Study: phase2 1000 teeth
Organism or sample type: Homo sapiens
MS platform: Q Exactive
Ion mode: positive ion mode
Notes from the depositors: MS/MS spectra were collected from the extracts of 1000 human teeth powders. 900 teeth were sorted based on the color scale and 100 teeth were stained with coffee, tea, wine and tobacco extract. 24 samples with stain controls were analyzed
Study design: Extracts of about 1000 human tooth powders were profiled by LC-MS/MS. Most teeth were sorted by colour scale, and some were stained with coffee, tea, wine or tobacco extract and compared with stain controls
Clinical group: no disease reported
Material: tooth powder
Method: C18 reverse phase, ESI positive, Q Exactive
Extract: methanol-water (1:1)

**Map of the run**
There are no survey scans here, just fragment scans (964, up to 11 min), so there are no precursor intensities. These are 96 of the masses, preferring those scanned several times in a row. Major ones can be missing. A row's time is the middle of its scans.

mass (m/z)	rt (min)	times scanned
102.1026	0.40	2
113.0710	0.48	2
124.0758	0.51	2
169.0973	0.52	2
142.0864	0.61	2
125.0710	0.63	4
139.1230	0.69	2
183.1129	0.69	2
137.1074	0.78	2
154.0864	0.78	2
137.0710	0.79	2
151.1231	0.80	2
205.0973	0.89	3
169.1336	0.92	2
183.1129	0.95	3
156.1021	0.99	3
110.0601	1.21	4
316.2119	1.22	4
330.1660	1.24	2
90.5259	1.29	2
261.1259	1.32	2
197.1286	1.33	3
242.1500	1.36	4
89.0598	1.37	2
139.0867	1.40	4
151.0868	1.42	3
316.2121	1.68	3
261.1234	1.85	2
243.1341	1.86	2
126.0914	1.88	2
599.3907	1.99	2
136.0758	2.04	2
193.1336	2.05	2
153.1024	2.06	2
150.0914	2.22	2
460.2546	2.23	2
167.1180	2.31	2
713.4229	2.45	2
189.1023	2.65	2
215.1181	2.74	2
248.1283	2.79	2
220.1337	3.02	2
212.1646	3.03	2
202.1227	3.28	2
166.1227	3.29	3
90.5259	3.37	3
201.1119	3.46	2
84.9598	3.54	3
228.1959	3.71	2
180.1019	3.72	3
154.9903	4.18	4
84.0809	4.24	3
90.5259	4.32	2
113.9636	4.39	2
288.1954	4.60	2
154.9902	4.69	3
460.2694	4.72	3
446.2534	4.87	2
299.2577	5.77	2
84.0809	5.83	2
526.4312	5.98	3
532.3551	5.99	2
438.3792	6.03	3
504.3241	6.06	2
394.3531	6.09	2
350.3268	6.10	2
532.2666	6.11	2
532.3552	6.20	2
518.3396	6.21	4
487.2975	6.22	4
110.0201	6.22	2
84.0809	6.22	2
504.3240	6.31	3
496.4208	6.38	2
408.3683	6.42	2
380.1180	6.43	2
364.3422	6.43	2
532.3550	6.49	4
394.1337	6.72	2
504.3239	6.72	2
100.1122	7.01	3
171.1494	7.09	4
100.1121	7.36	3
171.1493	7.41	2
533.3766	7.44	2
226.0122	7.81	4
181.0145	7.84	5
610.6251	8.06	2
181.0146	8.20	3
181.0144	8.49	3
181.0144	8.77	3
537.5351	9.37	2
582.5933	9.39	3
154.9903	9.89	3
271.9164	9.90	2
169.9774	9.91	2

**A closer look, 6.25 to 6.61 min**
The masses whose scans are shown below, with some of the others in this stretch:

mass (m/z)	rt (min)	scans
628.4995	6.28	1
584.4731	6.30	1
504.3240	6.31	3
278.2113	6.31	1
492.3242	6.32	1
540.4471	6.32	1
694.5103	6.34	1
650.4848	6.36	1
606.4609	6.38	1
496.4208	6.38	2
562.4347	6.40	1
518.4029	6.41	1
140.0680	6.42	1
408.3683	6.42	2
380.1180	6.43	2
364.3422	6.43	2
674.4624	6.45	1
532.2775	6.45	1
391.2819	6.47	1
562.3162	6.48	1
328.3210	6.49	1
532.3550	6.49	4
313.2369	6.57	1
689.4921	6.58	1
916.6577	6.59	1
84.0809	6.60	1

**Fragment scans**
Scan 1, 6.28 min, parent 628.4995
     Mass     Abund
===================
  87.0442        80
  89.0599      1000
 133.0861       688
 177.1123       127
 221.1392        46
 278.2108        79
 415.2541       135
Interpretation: Tentatively CCCCCCCCCCCCCCOCCOCCOCCOCCOCCOCCOCCOCCOCCO or a related isomer (C32H66O10, [M+NH4]+). Class: Organooxygen compounds.
Assigned peaks: 87.0442 C4H7O2+; 89.0599 C4H9O2+; 133.0861 C6H13O3+; 177.1123 C8H17O4+; 221.1392 C10H21O5+; 278.2108 C17H28NO2+; 415.2541 C18H39O10+

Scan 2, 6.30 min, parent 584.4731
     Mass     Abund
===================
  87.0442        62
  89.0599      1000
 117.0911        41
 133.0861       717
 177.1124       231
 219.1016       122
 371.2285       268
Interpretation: Tentatively CCCCCCCCCCCCCCOCCOCCOCCOCCOCCOCCOCCOCCO or a related isomer (C30H62O9, [M+NH4]+). Class: Organooxygen compounds.
Assigned peaks: 87.0442 C4H7O2+; 89.0599 C4H9O2+; 117.0911 C6H13O2+; 133.0861 C6H13O3+; 177.1124 C8H17O4+; 219.1016 C13H15O3+; 371.2285 C16H35O9+

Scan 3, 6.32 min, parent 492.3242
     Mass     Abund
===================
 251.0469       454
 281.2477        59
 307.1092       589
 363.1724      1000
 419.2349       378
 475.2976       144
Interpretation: [M+NH4]+ of C28H43O4P; best candidate, uncertain: bis(2,4-ditert-butylphenyl) hydrogen phosphate, CC(C)(C)c1ccc(OP(=O)(O)Oc2ccc(C(C)(C)C)cc2C(C)(C)C)c(C(C)(C)C)c1. Class: Organic phosphoric acids and derivatives.
Assigned peaks: 251.0469 C12H12O4P+; 307.1092 C16H20O4P+ loss of C12H27N; 363.1724 C20H28O4P+ loss of C8H19N; 419.2349 C24H36O4P+ loss of C4H11N; 475.2976 C28H44O4P+ loss of NH3
Ranked candidates for C28H43O4P [M+NH4]+: 0.64 bis(2,4-ditert-butylphenyl) hydrogen phosphate, CC(C)(C)c1ccc(OP(=O)(O)Oc2ccc(C(C)(C)C)cc2C(C)(C)C)c(C(C)(C)C)c1; 0.04 bis(2,6-ditert-butylphenyl) hydrogen phosphate, CC(C)(C)c1cccc(C(C)(C)C)c1OP(=O)(O)Oc1c(C(C)(C)C)cccc1C(C)(C)C; 0.03 bis(3,5-ditert-butylphenyl) hydrogen phosphate, CC(C)(C)c1cc(OP(=O)(O)Oc2cc(C(C)(C)C)cc(C(C)(C)C)c2)cc(C(C)(C)C)c1; 0.29 other

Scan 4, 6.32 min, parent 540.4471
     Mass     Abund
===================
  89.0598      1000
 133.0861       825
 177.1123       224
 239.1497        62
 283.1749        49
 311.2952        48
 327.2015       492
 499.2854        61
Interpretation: Tentatively CCCCCCCCCCCCCCOCCOCCOCCOCCOCCOCCOCCO or a related isomer (C28H58O8, [M+NH4]+). Class: Organooxygen compounds.
Assigned peaks: 239.1497 C10H23O6+; 283.1749 C12H27O7+; 327.2015 C14H31O8+

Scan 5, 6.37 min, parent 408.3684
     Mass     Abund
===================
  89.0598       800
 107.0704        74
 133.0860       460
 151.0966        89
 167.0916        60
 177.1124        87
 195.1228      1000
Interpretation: Tentatively 2-[2-[2-(2-tetradecoxyethoxy)ethoxy]ethoxy]ethanol, CCCCCCCCCCCCCCOCCOCCOCCOCCO or a related isomer (C22H46O5, [M+NH4]+). Class: Organooxygen compounds.
Assigned peaks: 107.0704 C4H11O3+; 151.0966 C6H15O4+; 167.0916 C6H15O5+; 195.1228 C8H19O5+

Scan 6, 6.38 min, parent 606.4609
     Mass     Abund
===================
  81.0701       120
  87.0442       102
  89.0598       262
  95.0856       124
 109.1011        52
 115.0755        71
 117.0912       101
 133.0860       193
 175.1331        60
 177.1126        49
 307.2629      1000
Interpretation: Ion C32H64NO9+, likely [M+NH4]+ of C32H60O9; structure open. Class: Fatty Acyls.
Assigned peaks: 81.0701 C6H9+; 87.0442 C4H7O2+; 95.0856 C7H11+; 109.1011 C8H13+; 115.0755 C6H11O2+; 117.0912 C6H13O2+; 175.1331 C9H19O3+; 307.2629 C20H35O2+
Ranked candidates for C32H60O9 [M+NH4]+: 0.18 CCCCCC=CCC=CCCCCCCCC(=O)OCCOCCOCCOCCOCCOCCOCCO (in silico); 0.82 other

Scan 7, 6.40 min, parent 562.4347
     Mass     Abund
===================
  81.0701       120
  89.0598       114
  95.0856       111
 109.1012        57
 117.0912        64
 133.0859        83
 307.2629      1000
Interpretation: Tentatively CCCCCC=CCC=CCCCCCCCC(=O)OCCOCCOCCOCCOCCOCCO or a related isomer (C30H56O8, [M+NH4]+). Class: Fatty Acyls.
Assigned peaks: 81.0701 C6H9+; 95.0856 C7H11+; 109.1012 C8H13+; 117.0912 C6H13O2+; 307.2629 C20H35O2+

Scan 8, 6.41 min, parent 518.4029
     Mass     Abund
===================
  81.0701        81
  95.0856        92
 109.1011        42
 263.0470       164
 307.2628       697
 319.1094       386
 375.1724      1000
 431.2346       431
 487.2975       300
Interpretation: Tentative composition C26H57NNaO7+. Another ion of the same compound would help confirm this. Much of the strong signal is not assigned to this ion.

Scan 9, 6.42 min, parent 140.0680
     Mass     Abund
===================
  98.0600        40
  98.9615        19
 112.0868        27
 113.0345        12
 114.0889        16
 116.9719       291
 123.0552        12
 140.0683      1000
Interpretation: Likely inorganic or metal-containing ion. This scan alone may not settle the call.

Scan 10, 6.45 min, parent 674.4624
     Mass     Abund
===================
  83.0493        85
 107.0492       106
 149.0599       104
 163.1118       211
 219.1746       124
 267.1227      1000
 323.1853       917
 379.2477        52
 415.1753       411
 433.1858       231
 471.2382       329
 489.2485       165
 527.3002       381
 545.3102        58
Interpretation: [M+NH4]+ of C39H60O8, probably CC(C)(C)c1cc(CCC(=O)OCC(CO)(CO)COC(=O)CCc2cc(C(C)(C)C)c(O)c(C(C)(C)C)c2)cc(C(C)(C)C)c1O. Class: Benzene and substituted derivatives.
Assigned peaks: 83.0493 C5H7O+; 107.0492 C7H7O+ hydroxybenzyl; 149.0599 C9H9O2+; 163.1118 C11H15O+; 219.1746 C15H23O+; 267.1227 C14H19O5+; 323.1853 C18H27O5+; 379.2477 C22H35O5+; 433.1858 C23H29O8+; 489.2485 C27H37O8+ loss of C12H27N; 545.3102 C31H45O8+ loss of C8H19N
Ranked candidates for C39H60O8 [M+NH4]+: 0.77 CC(C)(C)c1cc(CCC(=O)OCC(CO)(CO)COC(=O)CCc2cc(C(C)(C)C)c(O)c(C(C)(C)C)c2)cc(C(C)(C)C)c1O; 0.23 other

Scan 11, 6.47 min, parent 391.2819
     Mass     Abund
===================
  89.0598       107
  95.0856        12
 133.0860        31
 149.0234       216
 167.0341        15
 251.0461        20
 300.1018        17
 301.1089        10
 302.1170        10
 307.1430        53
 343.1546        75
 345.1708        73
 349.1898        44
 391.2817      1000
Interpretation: Tentative composition C22H40NaO4+. This scan alone may not settle the call.

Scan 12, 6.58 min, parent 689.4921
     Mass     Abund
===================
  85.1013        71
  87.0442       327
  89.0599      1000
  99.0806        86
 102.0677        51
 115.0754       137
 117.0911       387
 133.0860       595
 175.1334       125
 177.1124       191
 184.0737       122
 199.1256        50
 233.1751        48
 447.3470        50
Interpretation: Small ions: 133.0860 C6H13O3+, 117.0911 C6H13O2+, 115.0754 C6H11O2+, 99.0806 C6H11O+, 89.0599 C4H9O2+, 87.0442 C4H7O2+, 85.1013 C6H13+. No confident formula. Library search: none.

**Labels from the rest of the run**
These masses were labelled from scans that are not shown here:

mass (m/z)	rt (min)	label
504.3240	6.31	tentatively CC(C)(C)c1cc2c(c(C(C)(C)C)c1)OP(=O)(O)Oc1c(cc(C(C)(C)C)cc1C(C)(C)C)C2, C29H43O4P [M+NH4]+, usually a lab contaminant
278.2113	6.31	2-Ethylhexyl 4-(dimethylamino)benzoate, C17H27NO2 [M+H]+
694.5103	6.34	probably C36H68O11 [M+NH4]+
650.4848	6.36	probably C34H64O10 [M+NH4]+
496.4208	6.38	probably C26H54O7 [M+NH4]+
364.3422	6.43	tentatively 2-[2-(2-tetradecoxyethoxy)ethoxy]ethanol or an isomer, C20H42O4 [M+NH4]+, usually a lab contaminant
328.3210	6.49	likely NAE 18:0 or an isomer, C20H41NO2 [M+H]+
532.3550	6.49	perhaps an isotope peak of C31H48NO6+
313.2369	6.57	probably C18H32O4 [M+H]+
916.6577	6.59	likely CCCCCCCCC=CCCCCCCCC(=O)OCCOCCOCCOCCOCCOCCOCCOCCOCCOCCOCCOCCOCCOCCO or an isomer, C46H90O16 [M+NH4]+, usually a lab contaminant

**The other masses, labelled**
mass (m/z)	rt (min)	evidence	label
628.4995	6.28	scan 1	tentatively CCCCCCCCCCCCCCOCCOCCOCCOCCOCCOCCOCCOCCOCCO or an isomer, C32H66O10 [M+NH4]+, usually a lab contaminant
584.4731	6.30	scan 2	tentatively CCCCCCCCCCCCCCOCCOCCOCCOCCOCCOCCOCCOCCO or an isomer, C30H62O9 [M+NH4]+, usually a lab contaminant
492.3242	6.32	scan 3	tentatively bis(2,4-ditert-butylphenyl) hydrogen phosphate, C28H43O4P [M+NH4]+, usually a lab contaminant
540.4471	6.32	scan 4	tentatively CCCCCCCCCCCCCCOCCOCCOCCOCCOCCOCCOCCO or an isomer, C28H58O8 [M+NH4]+, usually a lab contaminant
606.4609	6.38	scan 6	probably C32H60O9 [M+NH4]+
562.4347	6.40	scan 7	tentatively CCCCCC=CCC=CCCCCCCCC(=O)OCCOCCOCCOCCOCCOCCO or an isomer, C30H56O8 [M+NH4]+, usually a lab contaminant
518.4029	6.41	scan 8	tentatively C26H57NNaO7+ (the spectrum may be mixed)
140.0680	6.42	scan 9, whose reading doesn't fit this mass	unknown
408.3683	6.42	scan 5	tentatively 2-[2-[2-(2-tetradecoxyethoxy)ethoxy]ethoxy]ethanol or an isomer, C22H46O5 [M+NH4]+, usually a lab contaminant
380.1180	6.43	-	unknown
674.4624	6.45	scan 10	likely CC(C)(C)c1cc(CCC(=O)OCC(CO)(CO)COC(=O)CCc2cc(C(C)(C)C)c(O)c(C(C)(C)C)c2)cc(C(C)(C)C)c1O, C39H60O8 [M+NH4]+, usually a lab contaminant
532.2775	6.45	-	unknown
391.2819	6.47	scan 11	tentatively C22H40NaO4+
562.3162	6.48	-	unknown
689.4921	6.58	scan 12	unknown
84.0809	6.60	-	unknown